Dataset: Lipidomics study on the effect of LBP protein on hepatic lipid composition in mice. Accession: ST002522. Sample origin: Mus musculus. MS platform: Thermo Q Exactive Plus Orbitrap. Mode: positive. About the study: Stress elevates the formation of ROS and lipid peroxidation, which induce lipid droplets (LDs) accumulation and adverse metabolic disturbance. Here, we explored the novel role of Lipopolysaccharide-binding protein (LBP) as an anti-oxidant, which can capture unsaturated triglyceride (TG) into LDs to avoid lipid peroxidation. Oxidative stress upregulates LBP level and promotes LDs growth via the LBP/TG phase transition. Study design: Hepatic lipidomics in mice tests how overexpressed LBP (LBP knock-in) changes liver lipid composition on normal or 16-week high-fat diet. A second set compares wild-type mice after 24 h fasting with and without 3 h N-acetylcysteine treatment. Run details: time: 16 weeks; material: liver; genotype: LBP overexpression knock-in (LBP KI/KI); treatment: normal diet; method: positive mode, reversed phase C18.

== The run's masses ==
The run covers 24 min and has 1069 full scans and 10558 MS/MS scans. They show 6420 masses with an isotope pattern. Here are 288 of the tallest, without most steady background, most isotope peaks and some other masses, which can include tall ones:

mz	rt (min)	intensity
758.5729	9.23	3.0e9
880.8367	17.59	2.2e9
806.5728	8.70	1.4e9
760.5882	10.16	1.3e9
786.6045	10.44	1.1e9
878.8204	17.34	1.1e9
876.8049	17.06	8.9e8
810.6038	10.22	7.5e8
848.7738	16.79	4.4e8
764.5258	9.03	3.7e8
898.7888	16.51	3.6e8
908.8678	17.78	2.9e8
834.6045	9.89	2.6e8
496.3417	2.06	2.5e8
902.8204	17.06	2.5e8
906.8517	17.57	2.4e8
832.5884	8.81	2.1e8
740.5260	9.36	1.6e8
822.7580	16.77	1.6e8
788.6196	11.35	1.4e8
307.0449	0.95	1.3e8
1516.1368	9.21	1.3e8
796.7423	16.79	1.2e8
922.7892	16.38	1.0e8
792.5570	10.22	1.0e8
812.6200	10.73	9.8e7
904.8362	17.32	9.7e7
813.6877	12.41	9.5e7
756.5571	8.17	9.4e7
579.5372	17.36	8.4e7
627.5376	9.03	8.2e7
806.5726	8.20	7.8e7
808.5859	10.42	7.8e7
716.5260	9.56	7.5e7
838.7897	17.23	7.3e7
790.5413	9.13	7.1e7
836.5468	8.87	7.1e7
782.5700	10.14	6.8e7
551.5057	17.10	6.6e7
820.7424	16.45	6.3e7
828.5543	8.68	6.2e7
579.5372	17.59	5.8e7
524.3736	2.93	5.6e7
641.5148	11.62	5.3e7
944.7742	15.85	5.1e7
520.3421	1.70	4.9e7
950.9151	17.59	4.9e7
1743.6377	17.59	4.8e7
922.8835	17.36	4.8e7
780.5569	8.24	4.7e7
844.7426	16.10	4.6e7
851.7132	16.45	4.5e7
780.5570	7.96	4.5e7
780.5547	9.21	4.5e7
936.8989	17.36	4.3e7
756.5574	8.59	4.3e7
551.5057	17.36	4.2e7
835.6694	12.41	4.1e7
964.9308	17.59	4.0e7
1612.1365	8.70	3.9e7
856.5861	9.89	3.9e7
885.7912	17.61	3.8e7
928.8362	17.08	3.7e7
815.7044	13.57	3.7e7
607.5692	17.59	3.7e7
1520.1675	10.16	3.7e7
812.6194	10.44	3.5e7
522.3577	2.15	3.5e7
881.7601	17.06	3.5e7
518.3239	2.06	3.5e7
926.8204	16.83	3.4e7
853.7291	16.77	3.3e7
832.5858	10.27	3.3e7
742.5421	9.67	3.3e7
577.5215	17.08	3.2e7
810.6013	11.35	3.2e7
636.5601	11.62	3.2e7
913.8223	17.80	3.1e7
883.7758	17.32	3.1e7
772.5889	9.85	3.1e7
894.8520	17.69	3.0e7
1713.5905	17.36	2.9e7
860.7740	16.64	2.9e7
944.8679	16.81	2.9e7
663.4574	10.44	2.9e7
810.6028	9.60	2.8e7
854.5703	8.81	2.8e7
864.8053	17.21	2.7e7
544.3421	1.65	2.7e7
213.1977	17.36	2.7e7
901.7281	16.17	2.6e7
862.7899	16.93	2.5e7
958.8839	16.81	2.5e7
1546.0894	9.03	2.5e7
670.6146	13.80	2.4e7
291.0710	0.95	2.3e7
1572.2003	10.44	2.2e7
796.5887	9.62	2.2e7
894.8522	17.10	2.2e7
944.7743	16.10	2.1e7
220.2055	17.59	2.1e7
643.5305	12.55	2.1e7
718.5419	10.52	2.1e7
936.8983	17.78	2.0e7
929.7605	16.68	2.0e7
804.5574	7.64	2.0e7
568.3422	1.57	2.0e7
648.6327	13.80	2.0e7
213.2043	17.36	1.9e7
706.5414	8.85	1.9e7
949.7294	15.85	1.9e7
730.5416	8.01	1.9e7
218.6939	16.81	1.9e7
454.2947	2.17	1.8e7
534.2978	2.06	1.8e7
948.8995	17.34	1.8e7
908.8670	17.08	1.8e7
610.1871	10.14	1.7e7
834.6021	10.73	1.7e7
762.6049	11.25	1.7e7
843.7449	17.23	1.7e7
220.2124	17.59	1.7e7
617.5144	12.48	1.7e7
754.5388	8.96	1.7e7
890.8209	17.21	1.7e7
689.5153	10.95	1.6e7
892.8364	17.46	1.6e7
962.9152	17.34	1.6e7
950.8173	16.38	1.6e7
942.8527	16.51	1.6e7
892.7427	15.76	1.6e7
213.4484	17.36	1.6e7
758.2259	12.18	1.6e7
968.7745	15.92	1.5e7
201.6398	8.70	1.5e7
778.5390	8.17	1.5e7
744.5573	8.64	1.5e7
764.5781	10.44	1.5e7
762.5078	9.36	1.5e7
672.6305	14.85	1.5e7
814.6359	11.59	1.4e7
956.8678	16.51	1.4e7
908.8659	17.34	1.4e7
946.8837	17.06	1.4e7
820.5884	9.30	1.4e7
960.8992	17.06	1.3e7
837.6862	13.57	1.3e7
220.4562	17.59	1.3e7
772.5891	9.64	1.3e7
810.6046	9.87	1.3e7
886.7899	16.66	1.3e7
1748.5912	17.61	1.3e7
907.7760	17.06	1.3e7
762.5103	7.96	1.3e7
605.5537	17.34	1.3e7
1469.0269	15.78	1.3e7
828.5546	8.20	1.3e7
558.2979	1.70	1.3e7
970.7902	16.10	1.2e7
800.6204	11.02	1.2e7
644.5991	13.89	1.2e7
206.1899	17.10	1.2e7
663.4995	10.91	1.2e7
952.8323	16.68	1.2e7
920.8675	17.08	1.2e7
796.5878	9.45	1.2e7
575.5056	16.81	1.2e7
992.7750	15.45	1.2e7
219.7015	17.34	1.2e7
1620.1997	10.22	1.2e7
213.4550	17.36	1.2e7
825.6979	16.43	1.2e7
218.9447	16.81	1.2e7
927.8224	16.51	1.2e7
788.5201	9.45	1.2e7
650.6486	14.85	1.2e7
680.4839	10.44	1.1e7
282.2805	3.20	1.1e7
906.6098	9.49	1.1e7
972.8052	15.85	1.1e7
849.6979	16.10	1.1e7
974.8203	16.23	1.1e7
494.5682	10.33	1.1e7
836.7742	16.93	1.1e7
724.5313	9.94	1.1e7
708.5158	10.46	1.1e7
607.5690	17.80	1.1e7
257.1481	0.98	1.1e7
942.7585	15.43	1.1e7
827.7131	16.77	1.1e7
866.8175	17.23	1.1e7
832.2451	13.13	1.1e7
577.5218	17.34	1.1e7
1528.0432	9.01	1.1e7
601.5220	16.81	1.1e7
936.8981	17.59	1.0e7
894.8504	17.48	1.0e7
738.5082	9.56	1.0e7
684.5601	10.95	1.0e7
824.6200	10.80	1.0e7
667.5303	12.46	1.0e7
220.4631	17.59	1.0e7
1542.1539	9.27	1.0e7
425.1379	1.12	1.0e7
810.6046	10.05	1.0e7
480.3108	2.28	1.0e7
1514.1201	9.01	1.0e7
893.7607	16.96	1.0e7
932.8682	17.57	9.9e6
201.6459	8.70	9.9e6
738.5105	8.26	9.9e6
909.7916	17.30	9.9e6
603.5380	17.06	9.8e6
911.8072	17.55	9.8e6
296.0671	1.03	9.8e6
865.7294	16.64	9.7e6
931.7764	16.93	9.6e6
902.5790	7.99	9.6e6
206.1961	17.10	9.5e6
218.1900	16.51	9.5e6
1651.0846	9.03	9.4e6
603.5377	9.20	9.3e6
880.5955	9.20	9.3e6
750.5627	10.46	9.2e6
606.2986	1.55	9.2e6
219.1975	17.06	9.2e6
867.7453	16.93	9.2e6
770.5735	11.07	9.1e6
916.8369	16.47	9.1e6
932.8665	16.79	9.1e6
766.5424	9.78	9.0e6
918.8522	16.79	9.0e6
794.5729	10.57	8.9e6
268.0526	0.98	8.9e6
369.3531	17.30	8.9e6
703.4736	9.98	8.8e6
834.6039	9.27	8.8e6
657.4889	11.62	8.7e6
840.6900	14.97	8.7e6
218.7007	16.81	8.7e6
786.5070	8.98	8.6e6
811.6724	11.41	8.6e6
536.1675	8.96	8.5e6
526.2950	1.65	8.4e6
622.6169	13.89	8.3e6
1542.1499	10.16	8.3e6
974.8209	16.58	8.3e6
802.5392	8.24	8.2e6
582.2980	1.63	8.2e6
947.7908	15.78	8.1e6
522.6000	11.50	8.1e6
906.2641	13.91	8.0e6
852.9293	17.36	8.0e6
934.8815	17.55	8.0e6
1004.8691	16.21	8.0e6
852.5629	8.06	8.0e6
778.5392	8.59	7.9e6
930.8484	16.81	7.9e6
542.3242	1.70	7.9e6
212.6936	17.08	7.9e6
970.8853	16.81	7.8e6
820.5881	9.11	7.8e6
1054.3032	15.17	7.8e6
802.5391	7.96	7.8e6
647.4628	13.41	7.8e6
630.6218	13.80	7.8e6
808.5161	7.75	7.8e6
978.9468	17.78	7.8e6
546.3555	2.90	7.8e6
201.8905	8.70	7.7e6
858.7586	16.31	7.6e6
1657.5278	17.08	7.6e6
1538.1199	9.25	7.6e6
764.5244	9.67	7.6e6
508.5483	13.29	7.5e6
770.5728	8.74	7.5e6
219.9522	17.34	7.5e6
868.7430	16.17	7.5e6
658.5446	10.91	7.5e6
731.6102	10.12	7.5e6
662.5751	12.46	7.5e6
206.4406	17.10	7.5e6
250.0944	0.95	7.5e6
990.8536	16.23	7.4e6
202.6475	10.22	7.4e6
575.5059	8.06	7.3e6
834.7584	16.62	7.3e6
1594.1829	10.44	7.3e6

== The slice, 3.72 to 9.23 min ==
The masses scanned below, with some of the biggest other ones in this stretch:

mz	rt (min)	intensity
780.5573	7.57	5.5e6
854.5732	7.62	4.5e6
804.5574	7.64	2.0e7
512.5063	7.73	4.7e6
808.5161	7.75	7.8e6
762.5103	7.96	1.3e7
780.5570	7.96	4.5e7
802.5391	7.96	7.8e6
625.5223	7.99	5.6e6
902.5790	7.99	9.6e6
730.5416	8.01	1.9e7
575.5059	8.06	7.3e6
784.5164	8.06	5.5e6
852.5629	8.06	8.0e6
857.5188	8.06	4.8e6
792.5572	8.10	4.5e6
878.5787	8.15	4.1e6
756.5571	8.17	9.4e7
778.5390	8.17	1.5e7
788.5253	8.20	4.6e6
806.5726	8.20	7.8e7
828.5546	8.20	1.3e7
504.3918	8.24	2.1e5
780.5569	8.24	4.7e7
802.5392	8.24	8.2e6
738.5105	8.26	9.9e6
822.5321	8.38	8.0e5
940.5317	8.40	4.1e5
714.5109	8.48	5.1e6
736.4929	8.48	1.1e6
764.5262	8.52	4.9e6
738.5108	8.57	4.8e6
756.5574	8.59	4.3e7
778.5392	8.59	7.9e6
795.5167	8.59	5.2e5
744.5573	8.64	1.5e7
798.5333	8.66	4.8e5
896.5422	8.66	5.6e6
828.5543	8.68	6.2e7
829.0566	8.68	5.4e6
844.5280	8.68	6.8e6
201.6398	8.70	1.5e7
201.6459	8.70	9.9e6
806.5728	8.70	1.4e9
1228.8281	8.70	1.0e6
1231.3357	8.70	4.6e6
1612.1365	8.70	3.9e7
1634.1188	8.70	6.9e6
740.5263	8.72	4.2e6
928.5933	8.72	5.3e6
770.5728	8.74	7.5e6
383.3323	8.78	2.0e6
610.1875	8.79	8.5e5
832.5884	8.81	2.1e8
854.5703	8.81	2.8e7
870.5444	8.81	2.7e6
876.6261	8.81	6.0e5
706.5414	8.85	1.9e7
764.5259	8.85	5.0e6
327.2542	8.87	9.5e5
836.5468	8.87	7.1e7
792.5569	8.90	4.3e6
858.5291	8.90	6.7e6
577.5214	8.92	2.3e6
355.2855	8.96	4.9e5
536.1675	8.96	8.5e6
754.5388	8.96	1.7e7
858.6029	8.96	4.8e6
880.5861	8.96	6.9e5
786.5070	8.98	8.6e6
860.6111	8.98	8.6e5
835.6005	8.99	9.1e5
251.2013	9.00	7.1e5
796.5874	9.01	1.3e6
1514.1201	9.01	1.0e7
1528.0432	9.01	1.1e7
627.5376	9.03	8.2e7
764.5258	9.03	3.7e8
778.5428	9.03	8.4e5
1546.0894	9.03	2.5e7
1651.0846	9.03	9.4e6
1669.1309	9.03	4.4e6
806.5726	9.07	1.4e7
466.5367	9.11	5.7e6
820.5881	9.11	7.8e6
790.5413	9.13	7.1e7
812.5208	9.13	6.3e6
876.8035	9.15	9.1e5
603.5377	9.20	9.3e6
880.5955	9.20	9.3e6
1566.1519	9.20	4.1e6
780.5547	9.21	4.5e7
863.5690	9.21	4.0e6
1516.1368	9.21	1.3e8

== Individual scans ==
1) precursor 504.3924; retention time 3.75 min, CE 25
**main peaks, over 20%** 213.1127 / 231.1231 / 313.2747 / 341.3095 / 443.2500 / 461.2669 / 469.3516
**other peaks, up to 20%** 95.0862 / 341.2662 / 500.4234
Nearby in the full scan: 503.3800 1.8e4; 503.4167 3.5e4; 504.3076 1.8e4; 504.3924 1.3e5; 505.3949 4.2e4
Composition C27H54NO7+; not identified further. A better scan would help confirm this.

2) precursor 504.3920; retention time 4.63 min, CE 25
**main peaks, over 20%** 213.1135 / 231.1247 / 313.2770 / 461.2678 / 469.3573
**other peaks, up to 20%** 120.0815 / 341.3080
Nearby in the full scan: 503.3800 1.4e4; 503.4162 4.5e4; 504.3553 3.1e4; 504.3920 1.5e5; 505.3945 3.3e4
Composition C27H54NO7+; not identified further. (p = 0.98) Likely class: Glycerolipids.

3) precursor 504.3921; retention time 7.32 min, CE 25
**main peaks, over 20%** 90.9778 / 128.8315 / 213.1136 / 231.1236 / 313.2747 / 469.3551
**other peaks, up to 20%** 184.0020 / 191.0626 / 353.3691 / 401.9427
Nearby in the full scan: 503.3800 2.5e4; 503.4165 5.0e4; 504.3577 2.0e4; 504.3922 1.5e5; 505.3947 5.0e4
Ion C27H54NO7+, likely [M+NH4]+ of C27H50O7; structure open.

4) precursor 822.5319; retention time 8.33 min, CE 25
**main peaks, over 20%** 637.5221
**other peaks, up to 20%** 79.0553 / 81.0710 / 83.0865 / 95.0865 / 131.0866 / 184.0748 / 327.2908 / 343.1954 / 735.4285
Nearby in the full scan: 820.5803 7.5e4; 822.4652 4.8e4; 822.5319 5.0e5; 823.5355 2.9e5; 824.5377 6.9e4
[M+H]+ of PS 39:6, C45H76NO10P (rule-based lipid annotation).

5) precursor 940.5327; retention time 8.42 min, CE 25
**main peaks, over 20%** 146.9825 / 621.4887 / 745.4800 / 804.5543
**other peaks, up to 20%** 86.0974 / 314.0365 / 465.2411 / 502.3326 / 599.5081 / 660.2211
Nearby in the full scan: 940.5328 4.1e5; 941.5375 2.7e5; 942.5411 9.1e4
Ion formula probably C47H84KNO13P+. Another ion of the same compound would help confirm this.

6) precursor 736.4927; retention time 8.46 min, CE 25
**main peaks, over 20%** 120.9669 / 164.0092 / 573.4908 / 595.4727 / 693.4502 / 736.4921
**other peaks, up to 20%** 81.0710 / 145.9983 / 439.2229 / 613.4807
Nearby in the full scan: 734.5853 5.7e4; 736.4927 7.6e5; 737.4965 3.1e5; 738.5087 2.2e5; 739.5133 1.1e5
Ion C39H72NNaO8P+, likely [M+Na]+ of C39H72NO8P; structure open. (p = 0.99) Likely class: Glycerophospholipids.

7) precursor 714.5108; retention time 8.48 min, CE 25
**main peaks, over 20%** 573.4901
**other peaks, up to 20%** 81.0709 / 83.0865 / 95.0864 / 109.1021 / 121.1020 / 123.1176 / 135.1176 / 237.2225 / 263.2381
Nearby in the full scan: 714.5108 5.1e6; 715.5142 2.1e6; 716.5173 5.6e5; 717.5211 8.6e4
Elutes with scan 6, and the two masses fit one molecule, C39H72NO8P, as [M+Na]+ there and [M+H]+ here. Fragments are those of a phosphatidylethanolamine. Mass fits PE 34:3, C39H72NO8P, as [M+H]+.

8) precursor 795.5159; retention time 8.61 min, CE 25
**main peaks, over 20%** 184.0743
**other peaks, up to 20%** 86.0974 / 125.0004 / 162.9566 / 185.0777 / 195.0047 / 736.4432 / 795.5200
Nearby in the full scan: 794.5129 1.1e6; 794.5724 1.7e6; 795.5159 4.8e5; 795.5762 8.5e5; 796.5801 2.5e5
Fragments with one fitting formula: 86.0974 C5H12N+. The spectrum may be mixed.

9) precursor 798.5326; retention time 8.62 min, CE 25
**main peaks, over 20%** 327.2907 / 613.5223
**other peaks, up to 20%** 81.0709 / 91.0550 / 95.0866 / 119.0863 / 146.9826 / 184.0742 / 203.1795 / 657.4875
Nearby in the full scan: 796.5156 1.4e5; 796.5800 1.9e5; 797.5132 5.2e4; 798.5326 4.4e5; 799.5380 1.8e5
[M+H]+ of PS 37:4, C43H76NO10P. (p = 0.93)

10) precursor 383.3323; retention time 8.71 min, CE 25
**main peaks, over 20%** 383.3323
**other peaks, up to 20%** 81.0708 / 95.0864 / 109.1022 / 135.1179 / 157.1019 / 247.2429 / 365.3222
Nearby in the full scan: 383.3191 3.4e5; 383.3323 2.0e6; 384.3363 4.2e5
Precursor loses H2O to 365.3222. Tentatively 3,5-cholestadien-7-one, CC(C)CCCC(C)C1CCC2C3C(=O)C=C4C=CCCC4(C)C3CCC12C (C27H42O, [M+H]+). (p = 0.51). Likely class: Steroids and steroid derivatives.
Structure candidates, most likely first:
- 3,5-cholestadien-7-one, CC(C)CCCC(C)C1CCC2C3C(=O)C=C4C=CCCC4(C)C3CCC12C as [M+H]+: 51%
- CC(C)CCCC(C)C1CCC2C3=CC=C4CC(=O)CCC4(C)C3CCC21C as [M+H]+: 13%
- 7-Oxocholesterol, CC(C)CCCC(C)C1CCC2C3C(=O)C=C4CC(O)CCC4(C)C3CCC12C as [M+H-H2O]+: 4%
- CC(C)CCCC(C)C1CCC2C3C(C=O)=C4C=CCCC4(C)C3CCC12C as [M+H]+: 4%
- not listed: 28%

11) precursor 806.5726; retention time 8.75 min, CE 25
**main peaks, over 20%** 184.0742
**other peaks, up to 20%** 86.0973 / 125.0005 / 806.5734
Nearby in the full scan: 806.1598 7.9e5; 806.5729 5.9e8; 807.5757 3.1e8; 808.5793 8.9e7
[M+H]+ of PC 38:6, C46H80NO8P. (p = 0.97)

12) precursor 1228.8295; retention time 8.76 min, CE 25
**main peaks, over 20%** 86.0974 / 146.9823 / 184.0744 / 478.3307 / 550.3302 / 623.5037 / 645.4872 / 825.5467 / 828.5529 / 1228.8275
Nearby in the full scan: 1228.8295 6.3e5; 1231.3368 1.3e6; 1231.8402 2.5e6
Fragments with one fitting formula: 86.0974 C5H12N+.

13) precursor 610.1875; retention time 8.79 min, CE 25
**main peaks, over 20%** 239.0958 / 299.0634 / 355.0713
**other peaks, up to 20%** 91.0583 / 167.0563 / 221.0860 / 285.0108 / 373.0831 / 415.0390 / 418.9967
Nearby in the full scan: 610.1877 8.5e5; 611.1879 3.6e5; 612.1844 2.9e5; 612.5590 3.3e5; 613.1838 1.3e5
Reads as siloxane background ion. (p = 0.95)

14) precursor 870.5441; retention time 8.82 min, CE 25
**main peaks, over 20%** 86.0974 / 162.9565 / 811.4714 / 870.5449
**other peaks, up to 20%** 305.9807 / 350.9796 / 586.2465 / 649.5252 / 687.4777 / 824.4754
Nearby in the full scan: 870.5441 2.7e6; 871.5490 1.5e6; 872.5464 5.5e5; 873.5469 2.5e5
[M+K]+ of PC 40:7, C48H82NO8P. Another ion of the same compound would help confirm this. (p = 0.92)

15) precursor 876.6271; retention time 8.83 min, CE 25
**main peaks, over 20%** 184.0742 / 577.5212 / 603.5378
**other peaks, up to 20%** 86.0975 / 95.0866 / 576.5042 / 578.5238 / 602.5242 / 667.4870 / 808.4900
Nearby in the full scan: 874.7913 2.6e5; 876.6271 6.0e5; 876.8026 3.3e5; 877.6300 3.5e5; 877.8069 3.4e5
Fragments with one fitting formula: 95.0866 C7H11+, 86.0975 C5H12N+.

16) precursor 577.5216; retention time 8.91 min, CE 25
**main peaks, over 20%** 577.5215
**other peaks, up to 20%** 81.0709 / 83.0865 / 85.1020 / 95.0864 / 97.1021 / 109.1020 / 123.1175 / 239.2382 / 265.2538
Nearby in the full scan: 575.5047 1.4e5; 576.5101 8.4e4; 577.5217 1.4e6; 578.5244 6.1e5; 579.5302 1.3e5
Composition C37H69O4+; not identified further. (p = 1.00) Likely class: Glycerolipids.

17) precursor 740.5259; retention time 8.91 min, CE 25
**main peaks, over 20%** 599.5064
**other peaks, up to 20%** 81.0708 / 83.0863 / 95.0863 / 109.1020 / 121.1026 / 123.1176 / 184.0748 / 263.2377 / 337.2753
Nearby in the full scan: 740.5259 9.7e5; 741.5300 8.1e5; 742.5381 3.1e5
Fragments are those of a phosphatidylethanolamine. Mass fits PE 36:4, C41H74NO8P, as [M+H]+.

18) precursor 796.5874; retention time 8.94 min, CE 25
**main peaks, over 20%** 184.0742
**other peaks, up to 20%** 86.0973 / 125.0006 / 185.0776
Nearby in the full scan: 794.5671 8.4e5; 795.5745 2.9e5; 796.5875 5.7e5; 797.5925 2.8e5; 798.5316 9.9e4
Composition C45H83NO8P+; not identified further. (p = 1.00) Likely class: Glycerophospholipids.

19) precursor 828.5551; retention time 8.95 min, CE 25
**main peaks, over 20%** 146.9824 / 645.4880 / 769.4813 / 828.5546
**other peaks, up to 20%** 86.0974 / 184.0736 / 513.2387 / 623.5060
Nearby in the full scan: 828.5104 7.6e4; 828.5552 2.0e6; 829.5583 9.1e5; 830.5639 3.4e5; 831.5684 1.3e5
This mass peaks at the same time as that of scan 11, and the two masses fit one molecule, C46H80NO8P, as [M+H]+ there and [M+Na]+ here. The ion is then C46H80NNaO8P+.

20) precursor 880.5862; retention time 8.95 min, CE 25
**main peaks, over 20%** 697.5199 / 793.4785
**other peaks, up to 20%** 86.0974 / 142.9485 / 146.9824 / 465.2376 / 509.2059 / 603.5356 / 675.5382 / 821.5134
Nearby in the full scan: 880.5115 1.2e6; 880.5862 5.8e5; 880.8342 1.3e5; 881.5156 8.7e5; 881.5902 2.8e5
Composition C50H84NNaO8P+; not identified further. The spectrum may be mixed.

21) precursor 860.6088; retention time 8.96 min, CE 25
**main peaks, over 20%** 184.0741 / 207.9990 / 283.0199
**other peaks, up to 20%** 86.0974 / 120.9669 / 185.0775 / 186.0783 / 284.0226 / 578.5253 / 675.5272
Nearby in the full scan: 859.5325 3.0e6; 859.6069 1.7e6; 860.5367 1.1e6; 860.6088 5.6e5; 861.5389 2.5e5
Probably PC 42:8, C50H84NO8P, as [M+H]+. The selected precursor is its M+2 isotope peak. (p = 0.70) The spectrum may be mixed.

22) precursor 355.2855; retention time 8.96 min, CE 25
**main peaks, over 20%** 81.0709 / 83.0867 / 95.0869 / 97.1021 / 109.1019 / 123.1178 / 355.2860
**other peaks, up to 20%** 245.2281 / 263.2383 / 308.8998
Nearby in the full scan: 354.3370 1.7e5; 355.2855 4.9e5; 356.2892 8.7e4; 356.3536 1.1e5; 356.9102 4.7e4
Composition C21H39O4+; not identified further. (p = 0.99)

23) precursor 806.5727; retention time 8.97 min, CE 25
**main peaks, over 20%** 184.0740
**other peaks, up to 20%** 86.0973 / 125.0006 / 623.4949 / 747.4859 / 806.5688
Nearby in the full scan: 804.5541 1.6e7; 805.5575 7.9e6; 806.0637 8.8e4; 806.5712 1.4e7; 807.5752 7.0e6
[M+H]+ of PC 38:6, C46H80NO8P (rule-based lipid annotation). Only the total of carbons and double bonds is known.

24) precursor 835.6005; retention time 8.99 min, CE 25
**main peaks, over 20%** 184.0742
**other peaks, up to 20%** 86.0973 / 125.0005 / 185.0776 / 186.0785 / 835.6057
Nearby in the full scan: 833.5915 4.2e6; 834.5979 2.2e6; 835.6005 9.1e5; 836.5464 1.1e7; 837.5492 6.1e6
Composition C47H84N2O8P+; not identified further. Another ion of the same compound would help confirm this. (p = 0.93)

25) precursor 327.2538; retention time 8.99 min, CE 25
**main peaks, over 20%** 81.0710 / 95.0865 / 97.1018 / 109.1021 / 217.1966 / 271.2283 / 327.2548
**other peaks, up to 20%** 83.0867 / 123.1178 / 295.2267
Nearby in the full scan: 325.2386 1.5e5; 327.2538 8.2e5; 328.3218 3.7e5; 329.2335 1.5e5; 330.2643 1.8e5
Composition C19H35O4+; not identified further. (p = 0.97)

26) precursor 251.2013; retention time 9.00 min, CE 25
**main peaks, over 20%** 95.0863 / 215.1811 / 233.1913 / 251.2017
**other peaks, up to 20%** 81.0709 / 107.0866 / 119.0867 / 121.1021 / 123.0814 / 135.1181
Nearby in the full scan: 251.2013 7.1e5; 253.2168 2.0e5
Composition C16H27O2+; not identified further. (p = 1.00)

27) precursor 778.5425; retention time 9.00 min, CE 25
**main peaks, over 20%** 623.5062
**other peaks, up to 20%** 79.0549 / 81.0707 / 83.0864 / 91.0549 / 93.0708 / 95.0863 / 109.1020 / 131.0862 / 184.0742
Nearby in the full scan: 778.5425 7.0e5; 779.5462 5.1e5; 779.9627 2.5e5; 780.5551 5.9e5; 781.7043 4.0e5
Composition C44H77NO8P+; not identified further. (p = 0.97) Likely class: Glycerophospholipids.

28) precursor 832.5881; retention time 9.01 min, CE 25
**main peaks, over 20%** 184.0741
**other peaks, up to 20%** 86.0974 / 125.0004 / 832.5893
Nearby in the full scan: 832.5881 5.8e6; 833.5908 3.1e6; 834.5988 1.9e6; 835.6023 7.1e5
Appears at about the same time as scan 14, and the two masses fit one molecule, C48H82NO8P, as [M+K]+ there and [M+H]+ here. That would make the ion C48H83NO8P+.

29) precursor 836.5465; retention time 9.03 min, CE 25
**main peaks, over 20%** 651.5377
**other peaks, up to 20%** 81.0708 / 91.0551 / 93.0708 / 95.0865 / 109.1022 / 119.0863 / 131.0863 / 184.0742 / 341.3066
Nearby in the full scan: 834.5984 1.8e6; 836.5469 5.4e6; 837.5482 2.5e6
phosphatidylserine; PS 40:6; C46H78NO10P; [M+H]+.

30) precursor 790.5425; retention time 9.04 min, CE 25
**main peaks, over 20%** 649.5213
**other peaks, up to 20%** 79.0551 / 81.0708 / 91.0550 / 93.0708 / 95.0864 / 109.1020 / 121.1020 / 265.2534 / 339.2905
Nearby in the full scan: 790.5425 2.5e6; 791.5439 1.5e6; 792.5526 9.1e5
phosphatidylethanolamine; PE 40:7; C45H76NO8P; [M+H]+.

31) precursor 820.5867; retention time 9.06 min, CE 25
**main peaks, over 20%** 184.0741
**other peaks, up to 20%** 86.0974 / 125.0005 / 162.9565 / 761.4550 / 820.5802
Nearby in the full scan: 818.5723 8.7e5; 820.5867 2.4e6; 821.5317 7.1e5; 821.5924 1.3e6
Composition C47H83NO8P+; not identified further. (p = 0.99) Likely class: Glycerophospholipids.

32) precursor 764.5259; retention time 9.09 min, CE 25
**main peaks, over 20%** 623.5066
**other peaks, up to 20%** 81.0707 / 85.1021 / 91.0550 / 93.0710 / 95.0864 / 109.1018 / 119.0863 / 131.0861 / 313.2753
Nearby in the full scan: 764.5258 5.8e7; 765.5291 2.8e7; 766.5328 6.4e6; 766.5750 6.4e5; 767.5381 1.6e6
Fragments are those of a phosphatidylethanolamine. Mass fits PE 38:6, C43H74NO8P, as [M+H]+. Sum composition; the individual chains are not resolved.

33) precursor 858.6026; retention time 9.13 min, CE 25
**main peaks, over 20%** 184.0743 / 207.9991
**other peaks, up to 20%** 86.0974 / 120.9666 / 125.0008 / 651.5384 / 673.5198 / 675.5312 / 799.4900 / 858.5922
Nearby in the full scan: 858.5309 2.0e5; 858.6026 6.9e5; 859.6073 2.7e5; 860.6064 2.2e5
Level 3: PC 42:8 | C50H84NO8P | [M+H]+. Sum composition; the individual chains are not resolved.

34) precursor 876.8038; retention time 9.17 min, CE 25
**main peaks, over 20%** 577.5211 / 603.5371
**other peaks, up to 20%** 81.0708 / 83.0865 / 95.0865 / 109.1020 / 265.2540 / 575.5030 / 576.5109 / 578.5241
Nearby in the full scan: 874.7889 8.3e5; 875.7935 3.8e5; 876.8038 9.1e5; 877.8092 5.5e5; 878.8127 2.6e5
Level 3: TG 52:2 | C55H102O6 | [M+NH4]+.

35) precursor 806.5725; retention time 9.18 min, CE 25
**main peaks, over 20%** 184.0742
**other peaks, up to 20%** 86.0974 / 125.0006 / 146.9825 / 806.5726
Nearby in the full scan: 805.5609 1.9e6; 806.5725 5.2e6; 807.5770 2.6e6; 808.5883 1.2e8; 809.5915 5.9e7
Ion C46H81NO8P+, likely [M+H]+ of C46H80NO8P; structure open. (p = 0.93) Likely class: Glycerophospholipids.

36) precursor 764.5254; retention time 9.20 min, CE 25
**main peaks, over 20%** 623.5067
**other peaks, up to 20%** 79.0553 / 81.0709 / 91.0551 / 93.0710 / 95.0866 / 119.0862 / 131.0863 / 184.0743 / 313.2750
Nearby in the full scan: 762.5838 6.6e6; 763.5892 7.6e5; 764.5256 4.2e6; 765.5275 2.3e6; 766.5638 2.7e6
Level 3: PE 38:6 | C43H74NO8P | [M+H]+.

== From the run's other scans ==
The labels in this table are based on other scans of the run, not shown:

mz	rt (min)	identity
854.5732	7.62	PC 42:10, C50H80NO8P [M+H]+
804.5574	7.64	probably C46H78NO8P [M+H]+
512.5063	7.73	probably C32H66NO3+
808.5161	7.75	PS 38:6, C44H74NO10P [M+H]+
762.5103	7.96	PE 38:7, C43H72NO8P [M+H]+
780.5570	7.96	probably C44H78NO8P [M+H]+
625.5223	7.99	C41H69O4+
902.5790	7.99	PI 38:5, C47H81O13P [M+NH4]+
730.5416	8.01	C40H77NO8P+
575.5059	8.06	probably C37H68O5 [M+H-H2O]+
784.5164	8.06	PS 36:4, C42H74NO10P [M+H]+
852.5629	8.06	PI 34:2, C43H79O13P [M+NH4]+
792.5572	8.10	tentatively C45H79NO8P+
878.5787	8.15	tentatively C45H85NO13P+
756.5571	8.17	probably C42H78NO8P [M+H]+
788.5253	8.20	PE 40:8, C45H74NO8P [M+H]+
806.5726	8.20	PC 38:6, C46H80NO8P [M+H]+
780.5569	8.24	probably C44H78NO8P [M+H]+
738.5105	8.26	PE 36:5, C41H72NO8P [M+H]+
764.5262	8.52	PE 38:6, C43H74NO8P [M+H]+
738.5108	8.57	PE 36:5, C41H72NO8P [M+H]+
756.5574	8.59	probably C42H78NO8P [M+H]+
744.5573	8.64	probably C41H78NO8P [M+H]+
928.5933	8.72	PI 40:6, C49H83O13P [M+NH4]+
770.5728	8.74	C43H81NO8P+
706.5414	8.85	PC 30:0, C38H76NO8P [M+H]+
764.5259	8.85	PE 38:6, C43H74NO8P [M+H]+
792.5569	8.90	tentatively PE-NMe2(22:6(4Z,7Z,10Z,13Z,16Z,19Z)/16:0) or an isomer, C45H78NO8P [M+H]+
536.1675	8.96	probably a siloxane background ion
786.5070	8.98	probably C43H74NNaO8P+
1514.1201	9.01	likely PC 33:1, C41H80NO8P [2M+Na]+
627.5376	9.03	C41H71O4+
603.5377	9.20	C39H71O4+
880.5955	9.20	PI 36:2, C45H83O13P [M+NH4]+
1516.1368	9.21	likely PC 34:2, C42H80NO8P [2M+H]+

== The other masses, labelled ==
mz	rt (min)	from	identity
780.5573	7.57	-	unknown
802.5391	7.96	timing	probably [M+Na]+ of the molecule that gives 780.5570 (C44H78NO8P)
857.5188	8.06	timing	probably [M+Na]+ of the molecule that gives 852.5629 (PI 34:2)
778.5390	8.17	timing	probably [M+Na]+ of the molecule that gives 756.5571 (C42H78NO8P)
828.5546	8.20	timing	probably [M+Na]+ of the molecule that gives 806.5726 (PC 38:6)
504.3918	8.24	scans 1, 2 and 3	probably C27H50O7 [M+NH4]+
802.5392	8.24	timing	probably [M+Na]+ of the molecule that gives 780.5569 (C44H78NO8P)
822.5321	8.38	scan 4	PS 39:6, C45H76NO10P [M+H]+
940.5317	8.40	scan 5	tentatively C47H84KNO13P+
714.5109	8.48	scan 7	PE 34:3, C39H72NO8P [M+H]+
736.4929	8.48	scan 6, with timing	probably [M+Na]+ of the molecule that gives 714.5109 (PE 34:3)
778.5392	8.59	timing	probably [M+Na]+ of the molecule that gives 756.5574 (C42H78NO8P)
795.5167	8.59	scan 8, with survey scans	probably an isotope peak of 794.5134
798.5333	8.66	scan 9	PS 37:4, C43H76NO10P [M+H]+
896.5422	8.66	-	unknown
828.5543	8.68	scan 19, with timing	probably [M+Na]+ of the molecule that gives 806.5728 (PC 38:6)
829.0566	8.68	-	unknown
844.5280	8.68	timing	probably [M+K]+ of the molecule that gives 806.5728 (PC 38:6)
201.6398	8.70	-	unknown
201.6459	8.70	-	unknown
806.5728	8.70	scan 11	PC 38:6, C46H80NO8P [M+H]+
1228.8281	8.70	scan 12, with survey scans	probably an isotope peak of 1228.3281
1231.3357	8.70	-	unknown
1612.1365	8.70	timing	probably [2M+H]+ of the molecule that gives 806.5728 (PC 38:6)
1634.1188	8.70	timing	probably [2M+Na]+ of the molecule that gives 806.5728 (PC 38:6)
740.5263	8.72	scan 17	PE 36:4, C41H74NO8P [M+H]+
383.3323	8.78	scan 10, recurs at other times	tentatively 3,5-cholestadien-7-one, C27H42O [M+H]+ (perhaps background, or a peak's tail)
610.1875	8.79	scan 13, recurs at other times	probably a siloxane background ion (perhaps background, or a peak's tail)
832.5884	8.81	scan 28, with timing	probably [M+H]+ of the molecule that gives 870.5444 (likely PC 40:7)
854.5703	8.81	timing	probably [M+Na]+ of the molecule that gives 870.5444 (likely PC 40:7)
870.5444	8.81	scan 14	likely PC 40:7, C48H82NO8P [M+K]+
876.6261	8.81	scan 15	unknown
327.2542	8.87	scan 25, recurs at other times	C19H35O4+ (perhaps background, or a peak's tail)
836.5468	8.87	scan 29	PS 40:6, C46H78NO10P [M+H]+
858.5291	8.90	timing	probably [M+Na]+ of the molecule that gives 836.5468 (PS 40:6)
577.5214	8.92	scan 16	C37H69O4+
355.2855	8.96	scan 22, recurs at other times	C21H39O4+ (perhaps background, or a peak's tail)
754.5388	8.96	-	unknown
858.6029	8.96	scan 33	PC 42:8, C50H84NO8P [M+H]+
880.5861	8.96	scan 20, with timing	probably [M+Na]+ of the molecule that gives 858.6029 (PC 42:8)
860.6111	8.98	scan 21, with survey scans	probably an isotope peak of 858.6029
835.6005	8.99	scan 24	probably C47H84N2O8P+
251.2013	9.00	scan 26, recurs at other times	C16H27O2+ (perhaps background, or a peak's tail)
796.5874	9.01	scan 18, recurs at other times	C45H83NO8P+ (perhaps background, or a peak's tail)
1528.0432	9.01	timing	probably [2M+H]+ of the molecule that gives 764.5258 (PE 38:6)
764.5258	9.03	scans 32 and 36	PE 38:6, C43H74NO8P [M+H]+
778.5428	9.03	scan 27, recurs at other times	C44H77NO8P+ (perhaps background, or a peak's tail)
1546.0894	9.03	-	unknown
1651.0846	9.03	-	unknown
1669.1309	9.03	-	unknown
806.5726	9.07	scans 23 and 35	PC 38:6, C46H80NO8P [M+H]+
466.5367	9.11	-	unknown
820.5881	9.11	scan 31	C47H83NO8P+
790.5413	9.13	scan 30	PE 40:7, C45H76NO8P [M+H]+
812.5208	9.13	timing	probably [M+Na]+ of the molecule that gives 790.5413 (PE 40:7)
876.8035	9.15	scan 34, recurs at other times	TG 52:2, C55H102O6 [M+NH4]+ (perhaps background, or a peak's tail)
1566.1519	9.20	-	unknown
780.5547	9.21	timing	probably [M+Na]+ of the molecule that gives 1516.1368 (likely PC 34:2)
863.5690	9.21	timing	probably [M+H]+ of the molecule that gives 880.5955 (PI 36:2)

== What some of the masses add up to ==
- At 7.96 min, 2 masses probably come from one molecule, C44H78NO8P: 780.5570 [M+H]+ and 802.5391 [M+Na]+.
- At 8.06 min, 2 masses probably come from one molecule, PI 34:2 (C43H79O13P): 852.5629 [M+NH4]+ and 857.5188 [M+Na]+.
- At 8.17 min, 2 masses probably come from one molecule, C42H78NO8P: 756.5571 [M+H]+ and 778.5390 [M+Na]+.
- At 8.20 min, 2 masses probably come from one molecule, PC 38:6 (C46H80NO8P): 806.5726 [M+H]+ and 828.5546 [M+Na]+.
- At 8.24 min, 2 masses probably come from one molecule, C44H78NO8P: 780.5569 [M+H]+ and 802.5392 [M+Na]+.
- At 8.48 min, 2 masses probably come from one molecule, PE 34:3 (C39H72NO8P): 714.5109 [M+H]+ and 736.4929 [M+Na]+.
- At 8.59 min, 2 masses probably come from one molecule, C42H78NO8P: 756.5574 [M+H]+ and 778.5392 [M+Na]+.
- At 8.70 min, 5 masses probably come from one molecule, PC 38:6 (C46H80NO8P): 806.5728 [M+H]+, 828.5543 [M+Na]+, 844.5280 [M+K]+, 1612.1365 [2M+H]+ and 1634.1188 [2M+Na]+.
- At 8.81 min, 3 masses probably come from one molecule, likely PC 40:7 (C48H82NO8P): 870.5444 [M+K]+, 832.5884 [M+H]+ and 854.5703 [M+Na]+.
- At 8.87 min, 2 masses probably come from one molecule, PS 40:6 (C46H78NO10P): 836.5468 [M+H]+ and 858.5291 [M+Na]+.
- At 8.96 min, 2 masses probably come from one molecule, PC 42:8 (C50H84NO8P): 858.6029 [M+H]+ and 880.5861 [M+Na]+.
- At 9.03 min, 2 masses probably come from one molecule, PE 38:6 (C43H74NO8P): 764.5258 [M+H]+ and 1528.0432 [2M+H]+.
- At 9.13 min, 2 masses probably come from one molecule, PE 40:7 (C45H76NO8P): 790.5413 [M+H]+ and 812.5208 [M+Na]+.
- At 9.20 min, 2 masses probably come from one molecule, PI 36:2 (C45H83O13P): 880.5955 [M+NH4]+ and 863.5690 [M+H]+.
- At 9.21 min, 2 masses probably come from one molecule, likely PC 34:2 (C42H80NO8P): 1516.1368 [2M+H]+ and 780.5547 [M+Na]+.